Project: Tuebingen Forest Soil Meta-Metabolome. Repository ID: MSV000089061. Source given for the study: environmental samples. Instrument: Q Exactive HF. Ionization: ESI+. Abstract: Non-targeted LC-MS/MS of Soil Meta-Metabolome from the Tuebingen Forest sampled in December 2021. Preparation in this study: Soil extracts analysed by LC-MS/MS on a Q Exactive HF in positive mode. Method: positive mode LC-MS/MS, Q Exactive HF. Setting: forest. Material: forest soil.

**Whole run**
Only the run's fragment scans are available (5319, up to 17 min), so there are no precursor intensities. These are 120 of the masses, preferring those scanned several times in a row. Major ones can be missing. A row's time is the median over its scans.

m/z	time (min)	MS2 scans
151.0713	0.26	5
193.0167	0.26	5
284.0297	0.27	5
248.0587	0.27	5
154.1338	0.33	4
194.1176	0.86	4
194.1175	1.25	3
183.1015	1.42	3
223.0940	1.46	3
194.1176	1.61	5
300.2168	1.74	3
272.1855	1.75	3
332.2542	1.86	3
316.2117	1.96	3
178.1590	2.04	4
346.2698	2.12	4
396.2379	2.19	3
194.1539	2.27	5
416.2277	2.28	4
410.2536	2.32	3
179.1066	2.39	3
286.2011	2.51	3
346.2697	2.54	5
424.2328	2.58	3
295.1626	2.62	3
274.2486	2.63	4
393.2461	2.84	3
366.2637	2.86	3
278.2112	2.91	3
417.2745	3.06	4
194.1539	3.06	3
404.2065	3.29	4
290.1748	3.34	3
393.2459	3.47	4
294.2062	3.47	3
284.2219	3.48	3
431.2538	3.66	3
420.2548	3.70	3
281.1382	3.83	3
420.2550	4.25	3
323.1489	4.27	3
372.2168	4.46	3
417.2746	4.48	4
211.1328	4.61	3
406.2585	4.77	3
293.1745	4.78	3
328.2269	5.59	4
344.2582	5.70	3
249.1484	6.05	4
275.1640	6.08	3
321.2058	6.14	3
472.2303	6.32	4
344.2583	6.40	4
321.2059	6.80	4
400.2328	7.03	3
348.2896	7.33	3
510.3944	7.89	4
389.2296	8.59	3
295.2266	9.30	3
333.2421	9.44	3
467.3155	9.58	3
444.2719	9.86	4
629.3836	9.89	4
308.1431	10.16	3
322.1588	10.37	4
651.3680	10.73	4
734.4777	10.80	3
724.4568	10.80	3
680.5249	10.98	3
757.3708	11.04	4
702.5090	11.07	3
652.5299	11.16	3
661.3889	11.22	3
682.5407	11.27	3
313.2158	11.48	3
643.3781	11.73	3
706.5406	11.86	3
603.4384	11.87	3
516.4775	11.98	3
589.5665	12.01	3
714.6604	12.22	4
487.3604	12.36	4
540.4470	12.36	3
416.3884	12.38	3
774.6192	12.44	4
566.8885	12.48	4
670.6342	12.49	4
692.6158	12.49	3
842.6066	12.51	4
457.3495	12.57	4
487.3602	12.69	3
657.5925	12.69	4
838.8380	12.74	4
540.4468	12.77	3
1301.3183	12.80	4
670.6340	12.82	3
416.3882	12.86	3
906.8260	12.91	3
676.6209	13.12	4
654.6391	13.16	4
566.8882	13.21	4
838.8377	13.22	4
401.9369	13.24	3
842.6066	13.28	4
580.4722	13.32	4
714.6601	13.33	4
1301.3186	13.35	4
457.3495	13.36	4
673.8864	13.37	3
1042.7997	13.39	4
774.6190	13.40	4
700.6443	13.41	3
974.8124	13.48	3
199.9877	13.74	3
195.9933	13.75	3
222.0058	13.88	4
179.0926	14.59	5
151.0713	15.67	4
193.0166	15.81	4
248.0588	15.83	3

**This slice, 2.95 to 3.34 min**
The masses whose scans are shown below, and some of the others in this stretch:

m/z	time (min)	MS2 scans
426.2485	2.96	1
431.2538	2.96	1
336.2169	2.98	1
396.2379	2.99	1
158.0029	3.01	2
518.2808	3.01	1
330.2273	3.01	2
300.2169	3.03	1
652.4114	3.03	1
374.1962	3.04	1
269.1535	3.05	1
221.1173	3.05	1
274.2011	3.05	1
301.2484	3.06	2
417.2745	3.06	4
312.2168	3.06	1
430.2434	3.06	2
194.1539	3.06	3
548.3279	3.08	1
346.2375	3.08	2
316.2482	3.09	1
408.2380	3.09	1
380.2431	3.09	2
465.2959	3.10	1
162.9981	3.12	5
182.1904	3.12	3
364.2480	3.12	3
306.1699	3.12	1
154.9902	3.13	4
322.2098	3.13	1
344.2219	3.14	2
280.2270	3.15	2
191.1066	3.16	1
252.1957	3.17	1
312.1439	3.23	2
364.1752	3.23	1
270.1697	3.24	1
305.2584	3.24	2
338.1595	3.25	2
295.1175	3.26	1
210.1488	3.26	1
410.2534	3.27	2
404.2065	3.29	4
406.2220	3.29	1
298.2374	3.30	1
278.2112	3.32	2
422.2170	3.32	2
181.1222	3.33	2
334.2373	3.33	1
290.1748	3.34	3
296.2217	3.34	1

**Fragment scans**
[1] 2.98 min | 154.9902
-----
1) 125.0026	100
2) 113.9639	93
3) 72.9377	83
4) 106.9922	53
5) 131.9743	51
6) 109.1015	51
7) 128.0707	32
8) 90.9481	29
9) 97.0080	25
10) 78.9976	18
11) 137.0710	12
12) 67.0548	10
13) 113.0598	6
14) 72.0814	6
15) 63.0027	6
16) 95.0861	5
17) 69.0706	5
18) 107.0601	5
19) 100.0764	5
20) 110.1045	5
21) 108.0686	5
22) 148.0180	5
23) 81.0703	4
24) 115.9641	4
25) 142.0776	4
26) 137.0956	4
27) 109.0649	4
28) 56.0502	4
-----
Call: Reads as iron adduct ion (FeC4H7N2O+). Estimated probability 0.90.

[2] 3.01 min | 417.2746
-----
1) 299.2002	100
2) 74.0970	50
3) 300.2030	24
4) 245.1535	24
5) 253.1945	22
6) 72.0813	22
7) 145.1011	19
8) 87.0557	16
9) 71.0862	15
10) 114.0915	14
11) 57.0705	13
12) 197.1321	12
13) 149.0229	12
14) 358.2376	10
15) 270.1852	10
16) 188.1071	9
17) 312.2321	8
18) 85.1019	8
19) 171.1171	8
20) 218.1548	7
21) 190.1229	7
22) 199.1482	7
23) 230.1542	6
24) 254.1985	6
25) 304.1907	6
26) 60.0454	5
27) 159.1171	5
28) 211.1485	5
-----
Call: Ion formula probably C24H37N2O4+. Another ion of the same compound would help confirm this. Estimated probability 0.76.
Peak formulas, by exact mass: 358.2376: C22H32NO3+ (loss of C2H5NO); 312.2321: C21H30NO+ (loss of C3H7NO3); 304.1907: C18H26NO3+ (loss of C6H11NO); 299.2002: C20H27O2+ (loss of C4H10N2O2); 270.1852: C18H24NO+ (loss of C6H13NO3); 253.1945: C19H25+ (loss of C5H12N2O4); 245.1535: C16H21O2+ (loss of C8H16N2O2); 230.1542: C15H20NO+ (loss of C9H17NO3); 218.1548: C14H20NO+ (loss of C10H17NO3); 211.1485: C16H19+; 199.1482: C15H19+; 197.1321: C15H17+; 190.1229: C12H16NO+; 188.1071: C12H14NO+; 171.1171: C13H15+; 149.0229: C8H5O3+; 114.0915: C6H12NO+; 87.0557: C3H7N2O+; 85.1019: C6H13+; 74.0970: C4H12N+; 72.0813: C4H10N+; 71.0862: C5H11+; 60.0454: C2H6NO+; 57.0705: C4H9+

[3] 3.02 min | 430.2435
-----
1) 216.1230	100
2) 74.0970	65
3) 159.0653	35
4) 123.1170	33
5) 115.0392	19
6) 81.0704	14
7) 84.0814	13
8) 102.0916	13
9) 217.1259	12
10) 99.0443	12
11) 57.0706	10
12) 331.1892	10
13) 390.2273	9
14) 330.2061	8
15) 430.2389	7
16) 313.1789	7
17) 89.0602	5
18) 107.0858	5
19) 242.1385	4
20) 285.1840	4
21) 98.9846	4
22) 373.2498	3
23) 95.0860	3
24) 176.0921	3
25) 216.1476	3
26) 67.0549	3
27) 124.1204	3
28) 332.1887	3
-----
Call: Tentatively COC(=O)CCC(=O)OCCN1C(C)(C)CC(OC(=O)CCC(=O)OC)CC1(C)C or a related isomer (C21H35NO8, [M+H]+). Estimated probability 0.51.
Peak formulas, by exact mass: 330.2061: C20H28NO3+; 242.1385: C12H20NO4+ (loss of C9H16O4); 216.1230: C10H18NO4+; 159.0653: C7H11O4+; 115.0392: C5H7O3+; 107.0858: C8H11+; 102.0916: C5H12NO+; 99.0443: C5H7O2+; 89.0602: C4H9O2+; 84.0814: C5H10N+; 81.0704: C6H9+; 74.0970: C4H12N+; 57.0706: C4H9+

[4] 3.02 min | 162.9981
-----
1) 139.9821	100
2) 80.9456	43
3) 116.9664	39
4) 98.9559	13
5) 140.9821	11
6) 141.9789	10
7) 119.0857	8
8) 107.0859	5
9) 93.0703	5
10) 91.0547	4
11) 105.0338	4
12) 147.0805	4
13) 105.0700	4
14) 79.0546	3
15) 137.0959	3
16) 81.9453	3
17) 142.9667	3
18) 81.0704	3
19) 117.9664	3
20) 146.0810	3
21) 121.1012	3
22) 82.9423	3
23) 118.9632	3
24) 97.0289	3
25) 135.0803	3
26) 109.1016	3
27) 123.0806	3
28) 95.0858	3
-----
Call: Likely inorganic or metal-containing ion. Estimated probability 0.80.

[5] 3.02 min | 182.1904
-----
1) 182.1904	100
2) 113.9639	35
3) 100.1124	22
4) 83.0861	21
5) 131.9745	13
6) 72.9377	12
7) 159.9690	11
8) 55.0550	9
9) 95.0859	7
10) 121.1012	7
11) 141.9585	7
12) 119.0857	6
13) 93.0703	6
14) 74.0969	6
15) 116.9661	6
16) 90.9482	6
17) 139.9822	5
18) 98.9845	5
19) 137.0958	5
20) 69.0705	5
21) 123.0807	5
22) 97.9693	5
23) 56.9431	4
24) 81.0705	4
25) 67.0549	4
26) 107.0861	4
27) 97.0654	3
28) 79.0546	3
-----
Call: Ion formula C12H24N+; adduct and structure open.

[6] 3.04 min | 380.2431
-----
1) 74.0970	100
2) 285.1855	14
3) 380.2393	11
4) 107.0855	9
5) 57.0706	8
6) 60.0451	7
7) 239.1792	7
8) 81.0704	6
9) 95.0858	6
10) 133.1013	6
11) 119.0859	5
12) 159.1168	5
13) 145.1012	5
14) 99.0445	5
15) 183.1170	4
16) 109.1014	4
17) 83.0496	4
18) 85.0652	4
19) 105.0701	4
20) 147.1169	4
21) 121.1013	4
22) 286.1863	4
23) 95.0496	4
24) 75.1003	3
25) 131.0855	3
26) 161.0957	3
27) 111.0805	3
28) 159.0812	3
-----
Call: Ion formula C21H34NO5+; adduct and structure open. Estimated probability 0.96.
Peak formulas, by exact mass: 380.2393: C21H34NO5+ (precursor); 285.1855: C19H25O2+; 239.1792: C18H23+; 183.1170: C14H15+; 119.0859: C9H11+; 109.1014: C8H13+; 107.0855: C8H11+; 99.0445: C5H7O2+; 95.0858: C7H11+; 85.0652: C5H9O+; 83.0496: C5H7O+; 81.0704: C6H9+; 57.0706: C4H9+

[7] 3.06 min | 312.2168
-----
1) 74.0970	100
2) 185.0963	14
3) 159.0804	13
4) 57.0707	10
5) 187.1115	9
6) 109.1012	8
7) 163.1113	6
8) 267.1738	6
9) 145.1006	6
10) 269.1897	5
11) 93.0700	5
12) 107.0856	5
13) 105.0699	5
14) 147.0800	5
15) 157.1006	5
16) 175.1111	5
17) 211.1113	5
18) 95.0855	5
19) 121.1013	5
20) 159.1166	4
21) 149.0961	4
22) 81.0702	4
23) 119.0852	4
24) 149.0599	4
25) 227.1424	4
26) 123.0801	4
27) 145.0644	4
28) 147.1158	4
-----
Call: Ion formula C17H30NO4+; adduct and structure open. Estimated probability 0.99.
Peak formulas, by exact mass: 163.1113: C11H15O+ (loss of C6H15NO3); 159.0804: C11H11O+; 157.1006: C12H13+; 149.0599: C9H9O2+; 147.0800: C10H11O+; 119.0852: C9H11+ (loss of C8H19NO4); 109.1012: C8H13+; 107.0856: C8H11+; 105.0699: C8H9+; 95.0855: C7H11+; 93.0700: C7H9+; 81.0702: C6H9+; 57.0707: C4H9+

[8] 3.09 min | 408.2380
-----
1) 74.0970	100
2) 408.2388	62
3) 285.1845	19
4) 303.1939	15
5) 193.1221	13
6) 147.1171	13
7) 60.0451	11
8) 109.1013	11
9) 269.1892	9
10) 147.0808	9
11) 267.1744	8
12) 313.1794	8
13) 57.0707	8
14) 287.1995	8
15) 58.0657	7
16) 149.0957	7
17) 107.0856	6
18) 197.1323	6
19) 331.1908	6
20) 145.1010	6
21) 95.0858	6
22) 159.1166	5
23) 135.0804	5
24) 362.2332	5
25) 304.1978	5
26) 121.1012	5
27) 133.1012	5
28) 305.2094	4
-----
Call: Ion formula C22H34NO6+; adduct and structure open. Estimated probability 0.99.
Peak formulas, by exact mass: 408.2388: C22H34NO6+ (precursor); 362.2332: C21H32NO4+ (loss of CH2O2); 331.1908: C20H27O4+ (loss of C2H7NO2); 313.1794: C20H25O3+; 285.1845: C19H25O2+ (loss of C3H9NO4); 267.1744: C19H23O+; 197.1323: C15H17+; 193.1221: C12H17O2+; 147.0808: C10H11O+; 135.0804: C9H11O+; 109.1013: C8H13+; 107.0856: C8H11+; 95.0858: C7H11+; 74.0970: C4H12N+; 60.0451: C2H6NO+; 58.0657: C3H8N+; 57.0707: C4H9+

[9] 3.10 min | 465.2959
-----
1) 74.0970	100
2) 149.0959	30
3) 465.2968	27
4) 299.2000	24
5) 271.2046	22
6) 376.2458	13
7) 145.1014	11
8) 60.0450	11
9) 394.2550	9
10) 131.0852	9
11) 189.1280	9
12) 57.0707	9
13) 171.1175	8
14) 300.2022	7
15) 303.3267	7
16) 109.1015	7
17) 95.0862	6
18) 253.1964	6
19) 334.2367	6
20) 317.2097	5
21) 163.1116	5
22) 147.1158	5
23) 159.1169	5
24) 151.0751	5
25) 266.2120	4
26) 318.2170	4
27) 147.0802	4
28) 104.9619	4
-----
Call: Low-mass fragments fit 171.1175 C13H15+, 163.1116 C11H15O+, 109.1015 C8H13+, 74.0970 C4H12N+.

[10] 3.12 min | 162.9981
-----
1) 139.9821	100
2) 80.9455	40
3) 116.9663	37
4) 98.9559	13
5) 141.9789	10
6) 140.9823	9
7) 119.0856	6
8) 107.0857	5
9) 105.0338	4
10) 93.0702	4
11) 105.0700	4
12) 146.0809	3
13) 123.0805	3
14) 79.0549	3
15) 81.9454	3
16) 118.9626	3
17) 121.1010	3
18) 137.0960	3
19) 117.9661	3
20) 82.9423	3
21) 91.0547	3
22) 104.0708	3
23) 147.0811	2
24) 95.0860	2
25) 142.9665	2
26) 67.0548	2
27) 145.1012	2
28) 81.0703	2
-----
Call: Likely inorganic or metal-containing ion. Estimated probability 0.80.

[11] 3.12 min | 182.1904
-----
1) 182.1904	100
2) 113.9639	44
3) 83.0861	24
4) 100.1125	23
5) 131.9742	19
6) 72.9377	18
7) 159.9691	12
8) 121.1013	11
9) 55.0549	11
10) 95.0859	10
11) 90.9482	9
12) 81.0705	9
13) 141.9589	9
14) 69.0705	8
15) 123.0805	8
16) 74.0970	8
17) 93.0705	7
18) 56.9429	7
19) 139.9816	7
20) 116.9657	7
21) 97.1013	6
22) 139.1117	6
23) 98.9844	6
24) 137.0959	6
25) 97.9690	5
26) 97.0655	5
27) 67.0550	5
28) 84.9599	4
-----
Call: Ion formula C12H24N+; adduct and structure open.

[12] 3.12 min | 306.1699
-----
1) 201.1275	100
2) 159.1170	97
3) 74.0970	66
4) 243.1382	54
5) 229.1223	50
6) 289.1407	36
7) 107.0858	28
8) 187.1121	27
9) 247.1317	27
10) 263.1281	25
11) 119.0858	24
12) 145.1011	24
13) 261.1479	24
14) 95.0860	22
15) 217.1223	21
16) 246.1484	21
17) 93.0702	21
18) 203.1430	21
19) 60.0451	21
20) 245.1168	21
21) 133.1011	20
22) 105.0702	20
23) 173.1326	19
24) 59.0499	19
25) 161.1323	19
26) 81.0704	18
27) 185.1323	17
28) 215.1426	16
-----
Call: Ion formula C17H24NO4+; adduct and structure open. Estimated probability 0.96.
Peak formulas, by exact mass: 263.1281: C15H19O4+ (loss of C2H5N); 246.1484: C15H20NO2+ (loss of C2H4O2); 245.1168: C15H17O3+ (loss of C2H7NO); 243.1382: C16H19O2+ (loss of CH5NO2); 229.1223: C15H17O2+ (loss of C2H7NO2); 217.1223: C14H17O2+ (loss of C3H7NO2); 215.1426: C15H19O+ (loss of C2H5NO3); 203.1430: C14H19O+ (loss of C3H5NO3); 201.1275: C14H17O+ (loss of C3H7NO3); 187.1121: C13H15O+ (loss of C4H9NO3); 185.1323: C14H17+ (loss of C3H7NO4); 161.1323: C12H17+ (loss of C5H7NO4); 119.0858: C9H11+ (loss of C8H13NO4); 107.0858: C8H11+ (loss of C9H13NO4); 105.0702: C8H9+; 95.0860: C7H11+; 93.0702: C7H9+; 81.0704: C6H9+; 59.0499: C3H7O+

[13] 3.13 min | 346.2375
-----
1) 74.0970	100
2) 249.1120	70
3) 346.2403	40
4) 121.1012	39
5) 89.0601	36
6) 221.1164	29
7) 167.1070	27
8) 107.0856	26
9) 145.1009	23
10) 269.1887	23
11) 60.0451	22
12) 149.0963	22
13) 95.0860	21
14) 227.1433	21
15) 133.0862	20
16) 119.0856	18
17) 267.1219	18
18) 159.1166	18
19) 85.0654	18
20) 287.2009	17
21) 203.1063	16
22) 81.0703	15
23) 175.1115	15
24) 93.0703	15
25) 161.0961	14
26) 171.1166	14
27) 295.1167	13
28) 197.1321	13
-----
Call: Ion formula probably C21H32NO3+. Estimated probability 0.84.
Peak formulas, by exact mass: 346.2403: C21H32NO3+ (precursor); 287.2009: C19H27O2+ (loss of C2H5NO); 227.1433: C16H19O+ (loss of C5H13NO2); 203.1063: C13H15O2+ (loss of C8H17NO); 197.1321: C15H17+ (loss of C6H15NO3); 175.1115: C12H15O+ (loss of C9H17NO2); 171.1166: C13H15+ (loss of C8H17NO3); 167.1070: C10H15O2+ (loss of C11H17NO); 161.0961: C11H13O+ (loss of C10H19NO2); 119.0856: C9H11+; 107.0856: C8H11+; 95.0860: C7H11+; 93.0703: C7H9+; 85.0654: C5H9O+; 81.0703: C6H9+; 74.0970: C4H12N+; 60.0451: C2H6NO+

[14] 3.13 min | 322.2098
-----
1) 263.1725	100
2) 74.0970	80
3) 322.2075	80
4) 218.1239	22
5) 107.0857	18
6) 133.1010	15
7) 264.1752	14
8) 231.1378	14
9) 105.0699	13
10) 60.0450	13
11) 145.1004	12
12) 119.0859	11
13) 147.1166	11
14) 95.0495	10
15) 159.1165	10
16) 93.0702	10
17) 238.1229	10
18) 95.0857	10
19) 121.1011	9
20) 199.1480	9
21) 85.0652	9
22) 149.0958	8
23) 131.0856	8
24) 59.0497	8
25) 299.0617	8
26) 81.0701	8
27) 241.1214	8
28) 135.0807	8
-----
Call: Low-mass fragments fit 119.0859 C9H11+, 107.0857 C8H11+, 105.0699 C8H9+, 95.0857 C7H11+, 95.0495 C6H7O+, 93.0702 C7H9+, 85.0652 C5H9O+, 81.0701 C6H9+, 74.0970 C4H12N+, 59.0497 C3H7O+.

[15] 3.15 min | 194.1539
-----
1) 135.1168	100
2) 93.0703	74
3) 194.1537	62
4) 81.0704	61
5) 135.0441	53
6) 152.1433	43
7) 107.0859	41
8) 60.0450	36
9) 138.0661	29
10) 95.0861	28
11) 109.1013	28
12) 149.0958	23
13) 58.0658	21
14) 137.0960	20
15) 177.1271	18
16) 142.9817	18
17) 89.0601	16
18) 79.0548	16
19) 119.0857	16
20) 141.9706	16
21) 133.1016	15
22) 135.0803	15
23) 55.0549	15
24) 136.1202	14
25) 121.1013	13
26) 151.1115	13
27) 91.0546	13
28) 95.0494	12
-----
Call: C12H20NO+; most likely C12H19NO as [M+H]+. No structure assigned. Estimated probability 0.80.
Peak formulas, by exact mass: 194.1537: C12H20NO+ (precursor); 177.1271: C12H17O+ (loss of NH3); 152.1433: C10H18N+ (loss of C2H2O); 151.1115: C10H15O+ (loss of C2H5N); 137.0960: C9H13O+ (loss of C3H7N); 135.0803: C9H11O+ (loss of C3H9N); 119.0857: C9H11+ (loss of C3H9NO); 109.1013: C8H13+ (loss of C4H7NO); 107.0859: C8H11+ (loss of C4H9NO); 95.0861: C7H11+ (loss of C5H9NO); 95.0494: C6H7O+ (loss of C6H13N); 93.0703: C7H9+ (loss of C5H11NO); 91.0546: C7H7+ (loss of C5H13NO); 81.0704: C6H9+ (loss of C6H11NO); 79.0548: C6H7+ (loss of C6H13NO); 60.0450: C2H6NO+ (loss of C10H14); 58.0658: C3H8N+ (loss of C9H12O); 55.0549: C4H7+ (loss of C8H13NO)

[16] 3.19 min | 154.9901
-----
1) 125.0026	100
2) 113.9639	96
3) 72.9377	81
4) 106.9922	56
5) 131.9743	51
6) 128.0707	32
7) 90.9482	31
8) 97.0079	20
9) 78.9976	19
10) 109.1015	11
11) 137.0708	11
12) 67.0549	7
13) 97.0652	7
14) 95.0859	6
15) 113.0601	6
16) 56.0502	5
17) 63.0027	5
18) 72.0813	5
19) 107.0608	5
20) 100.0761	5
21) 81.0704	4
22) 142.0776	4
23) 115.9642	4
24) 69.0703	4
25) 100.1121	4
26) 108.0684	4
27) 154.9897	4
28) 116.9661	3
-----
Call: Reads as iron adduct ion (FeC4H7N2O+). Estimated probability 0.90.

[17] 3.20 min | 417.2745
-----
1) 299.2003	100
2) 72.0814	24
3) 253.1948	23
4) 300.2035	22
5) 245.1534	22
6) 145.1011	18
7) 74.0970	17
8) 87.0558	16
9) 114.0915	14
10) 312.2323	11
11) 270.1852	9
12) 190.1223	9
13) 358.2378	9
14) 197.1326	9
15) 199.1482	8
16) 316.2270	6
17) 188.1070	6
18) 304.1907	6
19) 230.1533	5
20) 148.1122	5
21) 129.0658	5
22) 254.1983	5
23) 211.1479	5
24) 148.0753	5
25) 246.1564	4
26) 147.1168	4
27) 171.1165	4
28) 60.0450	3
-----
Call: Ion formula C24H37N2O4+; adduct and structure open. Another ion of the same compound would help confirm this. Estimated probability 0.96.
Peak formulas, by exact mass: 358.2378: C22H32NO3+ (loss of C2H5NO); 316.2270: C20H30NO2+ (loss of C4H7NO2); 312.2323: C21H30NO+ (loss of C3H7NO3); 304.1907: C18H26NO3+ (loss of C6H11NO); 299.2003: C20H27O2+ (loss of C4H10N2O2); 270.1852: C18H24NO+ (loss of C6H13NO3); 253.1948: C19H25+ (loss of C5H12N2O4); 245.1534: C16H21O2+ (loss of C8H16N2O2); 230.1533: C15H20NO+ (loss of C9H17NO3); 211.1479: C16H19+; 199.1482: C15H19+; 197.1326: C15H17+; 190.1223: C12H16NO+; 188.1070: C12H14NO+; 148.1122: C10H14N+; 148.0753: C9H10NO+; 129.0658: C5H9N2O2+; 114.0915: C6H12NO+; 87.0558: C3H7N2O+; 74.0970: C4H12N+; 72.0814: C4H10N+

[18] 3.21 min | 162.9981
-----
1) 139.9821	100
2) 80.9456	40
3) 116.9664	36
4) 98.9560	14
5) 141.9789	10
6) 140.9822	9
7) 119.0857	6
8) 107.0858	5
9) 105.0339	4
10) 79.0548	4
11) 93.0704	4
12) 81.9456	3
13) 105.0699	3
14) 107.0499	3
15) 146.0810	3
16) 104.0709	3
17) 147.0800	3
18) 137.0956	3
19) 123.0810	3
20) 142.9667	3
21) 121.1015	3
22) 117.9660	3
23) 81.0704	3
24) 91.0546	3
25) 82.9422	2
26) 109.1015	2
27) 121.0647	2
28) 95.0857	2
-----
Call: Likely inorganic or metal-containing ion. Estimated probability 0.80.

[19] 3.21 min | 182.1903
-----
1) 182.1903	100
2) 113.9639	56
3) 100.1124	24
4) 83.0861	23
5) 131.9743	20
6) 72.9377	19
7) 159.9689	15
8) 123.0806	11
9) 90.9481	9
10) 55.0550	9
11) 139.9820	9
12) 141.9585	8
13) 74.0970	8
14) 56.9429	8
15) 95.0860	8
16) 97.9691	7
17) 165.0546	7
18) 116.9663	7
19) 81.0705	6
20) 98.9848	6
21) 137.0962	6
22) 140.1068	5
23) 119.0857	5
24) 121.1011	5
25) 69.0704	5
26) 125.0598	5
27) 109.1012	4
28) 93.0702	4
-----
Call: Ion formula C12H24N+; adduct and structure open.

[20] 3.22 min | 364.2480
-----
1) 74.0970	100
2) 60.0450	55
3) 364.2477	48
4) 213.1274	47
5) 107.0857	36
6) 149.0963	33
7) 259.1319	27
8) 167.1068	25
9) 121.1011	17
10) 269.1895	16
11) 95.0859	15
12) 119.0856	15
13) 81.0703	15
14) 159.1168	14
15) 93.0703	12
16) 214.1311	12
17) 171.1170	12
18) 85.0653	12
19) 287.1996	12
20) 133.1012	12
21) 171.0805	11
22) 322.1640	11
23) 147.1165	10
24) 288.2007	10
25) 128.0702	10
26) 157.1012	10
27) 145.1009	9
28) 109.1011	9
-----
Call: Ion formula C21H34NO4+; adduct and structure open. Estimated probability 1.00.
Peak formulas, by exact mass: 364.2477: C21H34NO4+ (precursor); 269.1895: C19H25O+; 171.1170: C13H15+ (loss of C8H19NO4); 171.0805: C12H11O+; 167.1068: C10H15O2+ (loss of C11H19NO2); 157.1012: C12H13+; 119.0856: C9H11+; 109.1011: C8H13+; 107.0857: C8H11+; 95.0859: C7H11+; 93.0703: C7H9+; 85.0653: C5H9O+; 81.0703: C6H9+

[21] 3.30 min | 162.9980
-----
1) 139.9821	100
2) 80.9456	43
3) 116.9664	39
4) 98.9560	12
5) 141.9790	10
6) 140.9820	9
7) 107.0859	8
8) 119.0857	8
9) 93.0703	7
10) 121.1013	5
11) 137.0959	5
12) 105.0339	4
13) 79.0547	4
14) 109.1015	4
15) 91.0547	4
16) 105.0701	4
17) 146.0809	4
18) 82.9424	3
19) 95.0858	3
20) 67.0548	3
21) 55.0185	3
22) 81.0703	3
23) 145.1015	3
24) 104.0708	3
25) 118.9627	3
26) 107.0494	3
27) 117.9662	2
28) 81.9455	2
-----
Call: Likely inorganic or metal-containing ion. Estimated probability 0.80.

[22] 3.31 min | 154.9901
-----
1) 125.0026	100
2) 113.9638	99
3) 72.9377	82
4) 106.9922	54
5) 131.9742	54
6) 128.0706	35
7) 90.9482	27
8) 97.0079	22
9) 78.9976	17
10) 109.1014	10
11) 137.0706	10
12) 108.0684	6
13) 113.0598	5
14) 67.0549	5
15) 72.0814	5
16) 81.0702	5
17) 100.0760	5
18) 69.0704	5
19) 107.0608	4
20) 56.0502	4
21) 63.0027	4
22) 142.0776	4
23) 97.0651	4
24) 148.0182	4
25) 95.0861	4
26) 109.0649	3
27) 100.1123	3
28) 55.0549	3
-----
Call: Reads as iron adduct ion (FeC4H7N2O+). Estimated probability 0.90.

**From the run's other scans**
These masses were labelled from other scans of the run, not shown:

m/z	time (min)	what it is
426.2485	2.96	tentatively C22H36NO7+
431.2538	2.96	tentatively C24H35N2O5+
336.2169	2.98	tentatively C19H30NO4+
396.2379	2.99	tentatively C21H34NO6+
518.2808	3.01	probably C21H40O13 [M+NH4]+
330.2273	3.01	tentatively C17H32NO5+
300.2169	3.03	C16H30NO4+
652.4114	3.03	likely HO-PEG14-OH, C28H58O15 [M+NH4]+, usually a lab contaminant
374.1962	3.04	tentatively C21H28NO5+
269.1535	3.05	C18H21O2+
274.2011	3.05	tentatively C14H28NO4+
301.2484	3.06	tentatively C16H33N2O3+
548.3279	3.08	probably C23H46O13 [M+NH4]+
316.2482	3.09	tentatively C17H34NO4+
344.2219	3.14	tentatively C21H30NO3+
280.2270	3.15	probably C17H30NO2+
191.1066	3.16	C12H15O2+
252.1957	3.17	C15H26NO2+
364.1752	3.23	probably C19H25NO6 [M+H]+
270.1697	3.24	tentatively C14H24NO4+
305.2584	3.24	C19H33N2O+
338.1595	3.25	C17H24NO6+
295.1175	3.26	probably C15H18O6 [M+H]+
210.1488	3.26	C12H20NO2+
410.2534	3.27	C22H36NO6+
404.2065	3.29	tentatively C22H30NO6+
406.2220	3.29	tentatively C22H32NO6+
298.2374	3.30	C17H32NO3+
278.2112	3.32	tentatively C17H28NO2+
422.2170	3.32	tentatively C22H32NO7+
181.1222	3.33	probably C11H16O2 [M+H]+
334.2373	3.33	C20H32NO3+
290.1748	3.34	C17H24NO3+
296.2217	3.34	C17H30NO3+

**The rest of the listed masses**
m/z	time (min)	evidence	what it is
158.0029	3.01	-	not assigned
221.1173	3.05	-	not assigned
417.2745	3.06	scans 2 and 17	tentatively C24H37N2O4+
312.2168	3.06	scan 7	C17H30NO4+
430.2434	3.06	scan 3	tentatively COC(=O)CCC(=O)OCCN1C(C)(C)CC(OC(=O)CCC(=O)OC)CC1(C)C or an isomer, C21H35NO8 [M+H]+, usually a lab contaminant
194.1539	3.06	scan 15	probably C12H19NO [M+H]+
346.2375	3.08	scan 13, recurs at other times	tentatively C21H32NO3+ (perhaps background, or a peak's tail)
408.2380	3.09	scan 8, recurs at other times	C22H34NO6+ (perhaps background, or a peak's tail)
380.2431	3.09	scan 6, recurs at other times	C21H34NO5+ (perhaps background, or a peak's tail)
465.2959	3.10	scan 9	not assigned
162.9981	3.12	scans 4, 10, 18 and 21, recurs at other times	probably an inorganic or metal-containing ion (perhaps background, or a peak's tail)
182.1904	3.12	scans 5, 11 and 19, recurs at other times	probably C12H24N+ (perhaps background, or a peak's tail)
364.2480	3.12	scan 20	C21H34NO4+
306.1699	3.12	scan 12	C17H24NO4+
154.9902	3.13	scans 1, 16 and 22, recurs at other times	probably an iron adduct ion (perhaps background, or a peak's tail)
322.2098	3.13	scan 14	not assigned
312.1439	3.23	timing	probably [M+NH4]+ of the molecule that gives 295.1175 (C15H18O6)

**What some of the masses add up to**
- At 3.26 min, 2 masses probably come from one molecule, C15H18O6: 295.1175 [M+H]+ and 312.1439 [M+NH4]+.